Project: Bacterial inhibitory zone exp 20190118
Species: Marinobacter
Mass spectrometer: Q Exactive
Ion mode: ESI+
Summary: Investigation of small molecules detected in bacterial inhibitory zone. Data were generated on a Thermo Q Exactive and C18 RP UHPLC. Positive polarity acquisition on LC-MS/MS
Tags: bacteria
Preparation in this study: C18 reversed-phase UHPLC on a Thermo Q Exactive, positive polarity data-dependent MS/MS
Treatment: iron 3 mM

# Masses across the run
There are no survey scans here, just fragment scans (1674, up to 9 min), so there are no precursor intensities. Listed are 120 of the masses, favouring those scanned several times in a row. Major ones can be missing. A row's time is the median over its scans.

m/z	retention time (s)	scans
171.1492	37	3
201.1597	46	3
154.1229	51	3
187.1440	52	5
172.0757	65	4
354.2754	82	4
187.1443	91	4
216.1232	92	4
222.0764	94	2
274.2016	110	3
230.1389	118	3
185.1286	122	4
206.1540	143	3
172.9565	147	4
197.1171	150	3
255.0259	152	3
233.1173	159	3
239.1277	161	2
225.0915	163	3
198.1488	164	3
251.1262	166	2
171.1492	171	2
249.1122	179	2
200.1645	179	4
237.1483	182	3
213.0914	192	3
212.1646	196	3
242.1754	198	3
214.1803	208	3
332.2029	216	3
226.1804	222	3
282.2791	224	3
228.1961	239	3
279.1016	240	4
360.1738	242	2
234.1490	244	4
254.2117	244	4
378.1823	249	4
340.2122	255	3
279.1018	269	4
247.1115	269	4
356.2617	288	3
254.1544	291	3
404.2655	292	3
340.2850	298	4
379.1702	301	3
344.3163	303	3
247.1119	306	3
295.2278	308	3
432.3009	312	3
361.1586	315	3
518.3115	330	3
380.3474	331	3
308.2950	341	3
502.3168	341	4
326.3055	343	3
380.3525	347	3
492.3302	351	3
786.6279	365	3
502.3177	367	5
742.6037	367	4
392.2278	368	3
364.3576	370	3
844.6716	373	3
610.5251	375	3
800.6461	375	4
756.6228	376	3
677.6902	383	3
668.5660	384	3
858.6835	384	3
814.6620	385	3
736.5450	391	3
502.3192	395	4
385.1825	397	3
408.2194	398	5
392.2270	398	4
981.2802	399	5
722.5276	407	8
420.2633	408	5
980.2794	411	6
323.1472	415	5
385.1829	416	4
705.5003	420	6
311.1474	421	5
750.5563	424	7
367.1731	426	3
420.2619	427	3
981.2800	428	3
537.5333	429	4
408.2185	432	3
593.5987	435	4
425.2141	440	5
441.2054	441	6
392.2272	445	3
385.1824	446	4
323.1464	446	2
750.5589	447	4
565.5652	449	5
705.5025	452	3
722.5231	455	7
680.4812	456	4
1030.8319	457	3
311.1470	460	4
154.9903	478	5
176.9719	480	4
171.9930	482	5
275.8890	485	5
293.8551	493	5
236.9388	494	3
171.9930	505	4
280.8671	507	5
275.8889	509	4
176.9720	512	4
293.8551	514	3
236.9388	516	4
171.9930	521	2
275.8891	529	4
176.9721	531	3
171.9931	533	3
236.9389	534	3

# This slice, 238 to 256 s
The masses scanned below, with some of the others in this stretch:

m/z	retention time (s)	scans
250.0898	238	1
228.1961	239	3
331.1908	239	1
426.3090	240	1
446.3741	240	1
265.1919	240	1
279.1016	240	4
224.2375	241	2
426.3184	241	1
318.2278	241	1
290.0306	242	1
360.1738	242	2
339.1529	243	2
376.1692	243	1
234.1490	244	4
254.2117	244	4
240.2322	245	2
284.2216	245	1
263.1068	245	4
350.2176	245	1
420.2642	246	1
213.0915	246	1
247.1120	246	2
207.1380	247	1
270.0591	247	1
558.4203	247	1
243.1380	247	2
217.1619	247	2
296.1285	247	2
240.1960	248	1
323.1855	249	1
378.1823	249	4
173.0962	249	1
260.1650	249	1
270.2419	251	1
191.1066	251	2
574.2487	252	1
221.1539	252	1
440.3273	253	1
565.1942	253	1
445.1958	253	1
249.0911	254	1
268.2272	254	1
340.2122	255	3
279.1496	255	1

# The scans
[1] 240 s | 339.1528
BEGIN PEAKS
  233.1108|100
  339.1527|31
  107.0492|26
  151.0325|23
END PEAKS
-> C20H23N2OS+; most likely C20H22N2OS as [M+H]+. No structure assigned. (p = 0.99).
Assigned peaks: 339.1527 C20H23N2OS+ precursor | 233.1108 C13H17N2S+ | 151.0325 C7H7N2S+ | 107.0492 C7H7O+

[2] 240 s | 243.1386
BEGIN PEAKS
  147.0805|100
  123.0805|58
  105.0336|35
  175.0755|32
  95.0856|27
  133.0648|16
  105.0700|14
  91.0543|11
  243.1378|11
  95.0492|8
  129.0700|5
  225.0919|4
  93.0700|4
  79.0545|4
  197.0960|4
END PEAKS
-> Ion formula C16H19O2+; adduct and structure open. (p = 0.91).
Assigned peaks: 243.1378 C16H19O2+ precursor | 175.0755 C11H11O2+ | 147.0805 C10H11O+ | 133.0648 C9H9O+ | 129.0700 C10H9+ | 105.0700 C8H9+ | 105.0336 C7H5O+ | 95.0856 C7H11+ | 95.0492 C6H7O+ | 91.0543 C7H7+

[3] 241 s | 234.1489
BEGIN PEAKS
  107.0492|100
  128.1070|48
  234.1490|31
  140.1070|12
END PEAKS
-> Ion formula C14H20NO2+; adduct and structure open. (p = 0.99).
Assigned peaks: 234.1490 C14H20NO2+ precursor | 140.1070 C8H14NO+ | 128.1070 C7H14NO+ | 107.0492 C7H7O+

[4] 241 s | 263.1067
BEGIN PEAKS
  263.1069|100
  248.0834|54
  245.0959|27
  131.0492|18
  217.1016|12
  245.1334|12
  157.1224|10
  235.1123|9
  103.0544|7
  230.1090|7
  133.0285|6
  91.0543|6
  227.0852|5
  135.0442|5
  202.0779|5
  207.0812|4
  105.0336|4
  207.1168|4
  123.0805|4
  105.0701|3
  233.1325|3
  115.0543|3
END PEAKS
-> Ion formula C18H15O2+; adduct and structure open. (p = 1.00).
Assigned peaks: 263.1069 C18H15O2+ precursor | 248.0834 C17H12O2+• | 245.0959 C18H13O+ | 235.1123 C17H15O+ | 227.0852 C18H11+ | 217.1016 C17H13+ | 207.1168 C16H15+ | 207.0812 C15H11O+ | 135.0442 C8H7O2+ | 133.0285 C8H5O2+ | 131.0492 C9H7O+ | 115.0543 C9H7+ | 105.0701 C8H9+ | 105.0336 C7H5O+ | 103.0544 C8H7+ | 91.0543 C7H7+

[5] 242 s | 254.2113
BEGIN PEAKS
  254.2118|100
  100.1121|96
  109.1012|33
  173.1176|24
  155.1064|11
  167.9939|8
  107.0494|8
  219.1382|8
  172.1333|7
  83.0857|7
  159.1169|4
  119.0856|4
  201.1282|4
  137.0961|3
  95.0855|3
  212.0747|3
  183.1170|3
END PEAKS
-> Ion formula C15H28NO2+; adduct and structure open. (p = 0.99).
Assigned peaks: 254.2118 C15H28NO2+ precursor | 172.1333 C9H18NO2+ | 159.1169 C12H15+ | 155.1064 C9H15O2+ | 119.0856 C9H11+ | 109.1012 C8H13+ | 107.0494 C7H7O+ | 100.1121 C6H14N+ | 83.0857 C6H11+

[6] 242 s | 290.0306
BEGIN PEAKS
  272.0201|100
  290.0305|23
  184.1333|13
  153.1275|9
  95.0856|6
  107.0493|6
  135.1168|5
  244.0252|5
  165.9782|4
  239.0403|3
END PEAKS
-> C14H12NO2S2+; most likely C14H11NO2S2 as [M+H]+. No structure assigned. (p = 0.94). Likely class: Benzothiazoles.
Assigned peaks: 290.0305 C14H12NO2S2+ precursor | 272.0201 C14H10NOS2+ | 244.0252 C13H10NS2+ | 165.9782 C7H4NS2+ | 107.0493 C7H7O+

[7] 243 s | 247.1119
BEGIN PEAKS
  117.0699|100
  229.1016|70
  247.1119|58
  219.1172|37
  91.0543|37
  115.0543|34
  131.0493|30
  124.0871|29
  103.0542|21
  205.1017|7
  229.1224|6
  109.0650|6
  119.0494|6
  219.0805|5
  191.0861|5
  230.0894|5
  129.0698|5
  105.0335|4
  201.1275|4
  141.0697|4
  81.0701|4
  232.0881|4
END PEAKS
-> Ion formula C18H15O+; adduct and structure open. (p = 1.00).
Assigned peaks: 247.1119 C18H15O+ precursor | 229.1016 C18H13+ | 219.1172 C17H15+ | 219.0805 C16H11O+ | 205.1017 C16H13+ | 191.0861 C15H11+ | 141.0697 C11H9+ | 131.0493 C9H7O+ | 129.0698 C10H9+ | 119.0494 C8H7O+ | 117.0699 C9H9+ | 115.0543 C9H7+ | 109.0650 C7H9O+ | 105.0335 C7H5O+ | 103.0542 C8H7+ | 91.0543 C7H7+ | 81.0701 C6H9+

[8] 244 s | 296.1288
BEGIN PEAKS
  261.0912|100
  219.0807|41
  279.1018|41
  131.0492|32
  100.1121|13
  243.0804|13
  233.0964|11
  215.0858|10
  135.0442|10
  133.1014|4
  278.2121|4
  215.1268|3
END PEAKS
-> C18H18NO3+; most likely C18H14O3 as [M+NH4]+. No structure assigned. (p = 0.95).
Assigned peaks: 279.1018 C18H15O3+ | 261.0912 C18H13O2+ | 243.0804 C18H11O+ | 233.0964 C17H13O+ | 219.0807 C16H11O+ | 215.0858 C17H11+ | 135.0442 C8H7O2+ | 133.1014 C10H13+ | 131.0492 C9H7O+

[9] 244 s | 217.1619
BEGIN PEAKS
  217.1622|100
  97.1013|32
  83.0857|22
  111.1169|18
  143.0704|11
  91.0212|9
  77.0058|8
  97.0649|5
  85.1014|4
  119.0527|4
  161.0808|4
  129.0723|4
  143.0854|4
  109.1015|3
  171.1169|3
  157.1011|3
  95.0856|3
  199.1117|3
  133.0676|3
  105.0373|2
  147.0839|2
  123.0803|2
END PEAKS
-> C12H25OS+; most likely C12H24OS as [M+H]+. No structure assigned. (p = 0.94).
Assigned peaks: 217.1622 C12H25OS+ precursor | 147.0839 C7H15OS+ | 133.0676 C6H13OS+ | 119.0527 C5H11OS+ | 111.1169 C8H15+ | 109.1015 C8H13+ | 105.0373 C4H9OS+ | 97.1013 C7H13+ | 97.0649 C6H9O+ | 95.0856 C7H11+ | 91.0212 C3H7OS+ | 85.1014 C6H13+ | 83.0857 C6H11+ | 77.0058 C2H5OS+

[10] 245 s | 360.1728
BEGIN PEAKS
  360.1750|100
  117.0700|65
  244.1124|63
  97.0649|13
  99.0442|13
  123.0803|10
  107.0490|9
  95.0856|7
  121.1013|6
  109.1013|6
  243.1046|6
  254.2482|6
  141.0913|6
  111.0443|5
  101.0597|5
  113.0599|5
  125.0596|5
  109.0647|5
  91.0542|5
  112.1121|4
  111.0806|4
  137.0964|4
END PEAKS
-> Candidate ion formulas, none certain: C20H27NO3P+ 0.68. Top candidate: [M+H]+ of C20H26NO3P. If C20H27NO3P+: assigned ions: 244.1124 C18H14N+, 121.1013 C9H13+, 117.0700 C9H9+, 112.1121 C7H14N+, 109.1013 C8H13+, 95.0856 C7H11+, 91.0542 C7H7+.

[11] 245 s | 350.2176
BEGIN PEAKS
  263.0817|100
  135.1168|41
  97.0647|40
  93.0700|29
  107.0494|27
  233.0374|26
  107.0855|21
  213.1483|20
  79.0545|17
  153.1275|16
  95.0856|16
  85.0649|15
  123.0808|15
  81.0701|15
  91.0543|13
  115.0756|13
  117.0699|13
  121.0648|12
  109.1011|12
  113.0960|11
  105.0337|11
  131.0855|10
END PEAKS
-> Tentative composition C16H32NO7+. The call may need more than this one scan. (p = 0.60).
Assigned peaks: 213.1483 C12H21O3+ | 153.1275 C10H17O+ | 135.1168 C10H15+ | 131.0855 C10H11+ | 121.0648 C8H9O+ | 117.0699 C9H9+ | 115.0756 C6H11O2+ | 113.0960 C7H13O+ | 109.1011 C8H13+ | 107.0855 C8H11+ | 107.0494 C7H7O+ | 105.0337 C7H5O+ | 97.0647 C6H9O+ | 95.0856 C7H11+ | 93.0700 C7H9+ | 91.0543 C7H7+ | 85.0649 C5H9O+ | 81.0701 C6H9+ | 79.0545 C6H7+

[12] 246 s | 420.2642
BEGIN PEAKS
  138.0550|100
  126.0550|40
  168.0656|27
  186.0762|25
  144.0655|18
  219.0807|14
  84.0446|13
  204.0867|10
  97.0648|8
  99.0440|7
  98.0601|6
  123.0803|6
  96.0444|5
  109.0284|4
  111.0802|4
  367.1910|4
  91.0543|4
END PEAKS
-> Small ions: 144.0655 C6H10NO3+, 84.0446 C4H6NO+.

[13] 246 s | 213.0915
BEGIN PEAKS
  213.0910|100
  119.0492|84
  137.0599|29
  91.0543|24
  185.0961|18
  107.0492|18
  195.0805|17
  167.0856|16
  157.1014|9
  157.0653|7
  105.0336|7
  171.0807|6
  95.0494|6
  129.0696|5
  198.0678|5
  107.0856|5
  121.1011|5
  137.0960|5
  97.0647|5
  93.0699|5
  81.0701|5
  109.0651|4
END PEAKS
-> Ion formula C14H13O2+; adduct and structure open. (p = 1.00).
Assigned peaks: 213.0910 C14H13O2+ precursor | 195.0805 C14H11O+ | 185.0961 C13H13O+ | 171.0807 C12H11O+ | 167.0856 C13H11+ | 157.1014 C12H13+ | 157.0653 C11H9O+ | 137.0599 C8H9O2+ | 129.0696 C10H9+ | 119.0492 C8H7O+ | 109.0651 C7H9O+ | 107.0492 C7H7O+ | 105.0336 C7H5O+ | 97.0647 C6H9O+ | 95.0494 C6H7O+ | 93.0699 C7H9+ | 91.0543 C7H7+ | 81.0701 C6H9+

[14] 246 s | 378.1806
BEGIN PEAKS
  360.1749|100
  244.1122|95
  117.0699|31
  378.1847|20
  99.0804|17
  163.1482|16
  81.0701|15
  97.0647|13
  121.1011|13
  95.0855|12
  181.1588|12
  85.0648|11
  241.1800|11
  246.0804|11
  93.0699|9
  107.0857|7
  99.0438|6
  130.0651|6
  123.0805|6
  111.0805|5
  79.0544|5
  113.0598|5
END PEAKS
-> Small ions: 163.1482 C12H19+, 130.0651 C9H8N+, 121.1011 C9H13+, 117.0699 C9H9+, 107.0857 C8H11+, 95.0855 C7H11+, 93.0699 C7H9+, 81.0701 C6H9+, 79.0544 C6H7+.

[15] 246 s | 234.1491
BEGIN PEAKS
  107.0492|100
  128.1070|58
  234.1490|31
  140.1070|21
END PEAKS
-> Ion formula C14H20NO2+; adduct and structure open. (p = 0.99).
Assigned peaks: 234.1490 C14H20NO2+ precursor | 140.1070 C8H14NO+ | 128.1070 C7H14NO+ | 107.0492 C7H7O+

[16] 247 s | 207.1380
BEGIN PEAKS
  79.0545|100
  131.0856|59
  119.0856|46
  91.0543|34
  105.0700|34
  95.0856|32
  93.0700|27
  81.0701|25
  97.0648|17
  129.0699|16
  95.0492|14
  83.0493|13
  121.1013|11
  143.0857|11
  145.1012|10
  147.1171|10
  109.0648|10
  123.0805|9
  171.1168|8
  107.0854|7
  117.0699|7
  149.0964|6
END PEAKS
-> Ion formula C13H19O2+; adduct and structure open. (p = 1.00).
Assigned peaks: 171.1168 C13H15+ | 149.0964 C10H13O+ | 147.1171 C11H15+ | 145.1012 C11H13+ | 143.0857 C11H11+ | 131.0856 C10H11+ | 129.0699 C10H9+ | 121.1013 C9H13+ | 119.0856 C9H11+ | 117.0699 C9H9+ | 109.0648 C7H9O+ | 107.0854 C8H11+ | 105.0700 C8H9+ | 97.0648 C6H9O+ | 95.0856 C7H11+ | 95.0492 C6H7O+ | 93.0700 C7H9+ | 91.0543 C7H7+ | 83.0493 C5H7O+ | 81.0701 C6H9+ | 79.0545 C6H7+

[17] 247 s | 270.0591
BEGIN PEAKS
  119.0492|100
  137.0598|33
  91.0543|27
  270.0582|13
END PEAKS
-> Candidate ion formulas, none certain: C15H12NO2S+ 0.25; C9H13NNaO7+ 0.15. Small ions: 91.0543 C7H7+. Commonly read as 91.0543 (benzyl or tropylium), though other structures fit.

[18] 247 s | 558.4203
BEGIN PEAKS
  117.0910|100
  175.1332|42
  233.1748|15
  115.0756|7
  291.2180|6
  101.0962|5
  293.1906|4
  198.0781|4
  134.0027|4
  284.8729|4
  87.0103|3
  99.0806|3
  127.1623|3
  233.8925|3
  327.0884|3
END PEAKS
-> [M+NH4]+ of C27H56O10; best candidate, uncertain: PPG (9), CC(O)COC(C)COC(C)COC(C)COC(C)COC(C)COC(C)COC(C)COC(C)CO. (p = 0.66). Likely class: Organooxygen compounds.
Assigned peaks: 293.1906 C21H25O+ | 291.2180 C15H31O5+ | 233.1748 C12H25O4+ | 175.1332 C9H19O3+ | 117.0910 C6H13O2+ | 115.0756 C6H11O2+ | 101.0962 C6H13O+
Possible structures for C27H56O10 [M+NH4]+ (probability): PPG (9), CC(O)COC(C)COC(C)COC(C)COC(C)COC(C)COC(C)COC(C)COC(C)CO 0.66 | not listed 0.34

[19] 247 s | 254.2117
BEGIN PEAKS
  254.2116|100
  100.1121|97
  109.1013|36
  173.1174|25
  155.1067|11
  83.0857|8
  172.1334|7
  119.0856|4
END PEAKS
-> Ion formula C15H28NO2+; adduct and structure open. (p = 0.99).
Assigned peaks: 254.2116 C15H28NO2+ precursor | 172.1334 C9H18NO2+ | 155.1067 C9H15O2+ | 119.0856 C9H11+ | 109.1013 C8H13+ | 100.1121 C6H14N+ | 83.0857 C6H11+

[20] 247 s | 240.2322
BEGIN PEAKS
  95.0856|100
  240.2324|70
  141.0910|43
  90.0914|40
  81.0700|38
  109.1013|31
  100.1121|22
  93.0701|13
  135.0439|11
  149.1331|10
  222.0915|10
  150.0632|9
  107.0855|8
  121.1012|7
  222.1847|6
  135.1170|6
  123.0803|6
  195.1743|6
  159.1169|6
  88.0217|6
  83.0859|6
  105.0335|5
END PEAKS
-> C15H30NO+; most likely C15H29NO as [M+H]+. No structure assigned. (p = 0.74).
Assigned peaks: 240.2324 C15H30NO+ precursor | 195.1743 C13H23O+ | 121.1012 C9H13+ | 109.1013 C8H13+ | 107.0855 C8H11+ | 100.1121 C6H14N+ | 95.0856 C7H11+ | 93.0701 C7H9+ | 90.0914 C4H12NO+ | 83.0859 C6H11+ | 81.0700 C6H9+

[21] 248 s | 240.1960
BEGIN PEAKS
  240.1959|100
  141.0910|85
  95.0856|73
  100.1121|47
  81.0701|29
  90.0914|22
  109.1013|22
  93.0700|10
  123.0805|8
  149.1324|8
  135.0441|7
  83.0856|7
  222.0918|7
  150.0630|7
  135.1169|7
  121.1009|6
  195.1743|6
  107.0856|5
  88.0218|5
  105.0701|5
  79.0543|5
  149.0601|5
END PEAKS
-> Tentative composition C14H26NO2+. This scan alone may not settle the call. (p = 0.90).
Assigned peaks: 240.1959 C14H26NO2+ precursor | 195.1743 C13H23O+ | 149.1324 C11H17+ | 141.0910 C8H13O2+ | 135.1169 C10H15+ | 121.1009 C9H13+ | 109.1013 C8H13+ | 107.0856 C8H11+ | 105.0701 C8H9+ | 100.1121 C6H14N+ | 95.0856 C7H11+ | 93.0700 C7H9+ | 90.0914 C4H12NO+ | 83.0856 C6H11+ | 81.0701 C6H9+ | 79.0543 C6H7+

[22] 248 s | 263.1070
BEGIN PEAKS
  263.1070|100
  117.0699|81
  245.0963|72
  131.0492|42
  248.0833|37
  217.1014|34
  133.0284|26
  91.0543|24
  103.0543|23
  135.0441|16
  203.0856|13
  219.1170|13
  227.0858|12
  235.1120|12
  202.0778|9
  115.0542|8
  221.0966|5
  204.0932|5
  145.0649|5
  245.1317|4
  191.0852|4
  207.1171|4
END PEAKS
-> Ion formula C18H15O2+; adduct and structure open. (p = 1.00).
Assigned peaks: 263.1070 C18H15O2+ precursor | 248.0833 C17H12O2+• | 245.0963 C18H13O+ | 235.1120 C17H15O+ | 227.0858 C18H11+ | 221.0966 C16H13O+ | 219.1170 C17H15+ | 217.1014 C17H13+ | 207.1171 C16H15+ | 203.0856 C16H11+ | 202.0778 C16H10+• | 191.0852 C15H11+ | 145.0649 C10H9O+ | 135.0441 C8H7O2+ | 133.0284 C8H5O2+ | 131.0492 C9H7O+ | 117.0699 C9H9+ | 115.0542 C9H7+ | 103.0543 C8H7+ | 91.0543 C7H7+

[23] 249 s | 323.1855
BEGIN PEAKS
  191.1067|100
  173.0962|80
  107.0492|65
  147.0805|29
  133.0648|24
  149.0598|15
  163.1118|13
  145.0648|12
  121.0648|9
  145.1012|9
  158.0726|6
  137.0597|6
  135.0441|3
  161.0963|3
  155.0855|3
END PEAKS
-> C18H27O5+; most likely C18H26O5 as [M+H]+. No structure assigned. (p = 0.78).
Assigned peaks: 191.1067 C12H15O2+ | 173.0962 C12H13O+ | 163.1118 C11H15O+ | 149.0598 C9H9O2+ | 147.0805 C10H11O+ | 145.1012 C11H13+ | 145.0648 C10H9O+ | 137.0597 C8H9O2+ | 133.0648 C9H9O+ | 121.0648 C8H9O+ | 107.0492 C7H7O+

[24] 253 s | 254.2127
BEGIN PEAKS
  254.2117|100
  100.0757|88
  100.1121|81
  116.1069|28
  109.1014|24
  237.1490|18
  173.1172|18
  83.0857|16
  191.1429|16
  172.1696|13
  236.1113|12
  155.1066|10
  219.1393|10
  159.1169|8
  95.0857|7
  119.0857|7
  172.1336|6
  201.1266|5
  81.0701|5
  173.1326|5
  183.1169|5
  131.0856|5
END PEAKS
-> Tentative composition C15H28NO2+. This scan alone may not settle the call. (p = 0.88).
Assigned peaks: 254.2117 C15H28NO2+ precursor | 191.1429 C13H19O+ | 173.1326 C13H17+ | 172.1696 C10H22NO+ | 172.1336 C9H18NO2+ | 159.1169 C12H15+ | 155.1066 C9H15O2+ | 131.0856 C10H11+ | 119.0857 C9H11+ | 116.1069 C6H14NO+ | 109.1014 C8H13+ | 100.1121 C6H14N+ | 100.0757 C5H10NO+ | 95.0857 C7H11+ | 83.0857 C6H11+ | 81.0701 C6H9+

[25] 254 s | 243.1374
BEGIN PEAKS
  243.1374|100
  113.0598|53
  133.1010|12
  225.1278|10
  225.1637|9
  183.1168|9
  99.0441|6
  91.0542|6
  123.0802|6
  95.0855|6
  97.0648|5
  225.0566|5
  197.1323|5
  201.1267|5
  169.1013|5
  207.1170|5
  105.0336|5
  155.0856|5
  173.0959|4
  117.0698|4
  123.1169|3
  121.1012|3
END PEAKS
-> Tentative composition C16H19O2+. (p = 0.84).
Assigned peaks: 243.1374 C16H19O2+ precursor | 225.1278 C16H17O+ | 207.1170 C16H15+ | 201.1267 C14H17O+ | 197.1323 C15H17+ | 183.1168 C14H15+ | 173.0959 C12H13O+ | 169.1013 C13H13+ | 155.0856 C12H11+ | 133.1010 C10H13+ | 123.1169 C9H15+ | 121.1012 C9H13+ | 117.0698 C9H9+ | 113.0598 C6H9O2+ | 105.0336 C7H5O+ | 99.0441 C5H7O2+ | 97.0648 C6H9O+ | 95.0855 C7H11+ | 91.0542 C7H7+

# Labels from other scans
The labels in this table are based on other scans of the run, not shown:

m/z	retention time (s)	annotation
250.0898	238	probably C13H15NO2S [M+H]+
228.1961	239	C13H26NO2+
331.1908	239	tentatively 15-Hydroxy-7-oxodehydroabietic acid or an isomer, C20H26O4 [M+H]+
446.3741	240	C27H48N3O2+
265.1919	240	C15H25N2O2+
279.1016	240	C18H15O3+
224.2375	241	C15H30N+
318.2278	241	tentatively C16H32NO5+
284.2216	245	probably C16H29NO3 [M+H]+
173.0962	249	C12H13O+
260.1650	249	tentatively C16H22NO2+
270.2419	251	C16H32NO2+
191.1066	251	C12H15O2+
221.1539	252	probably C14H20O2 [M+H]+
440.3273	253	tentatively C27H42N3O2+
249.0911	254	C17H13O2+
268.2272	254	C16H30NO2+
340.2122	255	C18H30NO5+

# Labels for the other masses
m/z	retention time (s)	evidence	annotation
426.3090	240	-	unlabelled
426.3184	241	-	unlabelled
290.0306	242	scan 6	probably C14H11NO2S2 [M+H]+
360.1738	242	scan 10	unlabelled
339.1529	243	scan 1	probably C20H22N2OS [M+H]+
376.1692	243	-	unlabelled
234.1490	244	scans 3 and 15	C14H20NO2+
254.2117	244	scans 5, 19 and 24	C15H28NO2+
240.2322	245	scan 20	probably C15H29NO [M+H]+
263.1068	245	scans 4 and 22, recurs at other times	C18H15O2+ (perhaps background, or a peak's tail)
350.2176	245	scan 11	tentatively C16H32NO7+
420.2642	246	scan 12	unlabelled
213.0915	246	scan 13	C14H13O2+
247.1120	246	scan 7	C18H15O+
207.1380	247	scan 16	C13H19O2+
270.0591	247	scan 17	unlabelled
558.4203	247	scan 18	tentatively PPG (9), C27H56O10 [M+NH4]+, usually a lab contaminant
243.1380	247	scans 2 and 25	C16H19O2+
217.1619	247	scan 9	probably C12H24OS [M+H]+
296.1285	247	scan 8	probably C18H14O3 [M+NH4]+
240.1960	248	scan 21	tentatively C14H26NO2+
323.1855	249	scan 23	probably C18H26O5 [M+H]+
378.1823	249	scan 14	unlabelled
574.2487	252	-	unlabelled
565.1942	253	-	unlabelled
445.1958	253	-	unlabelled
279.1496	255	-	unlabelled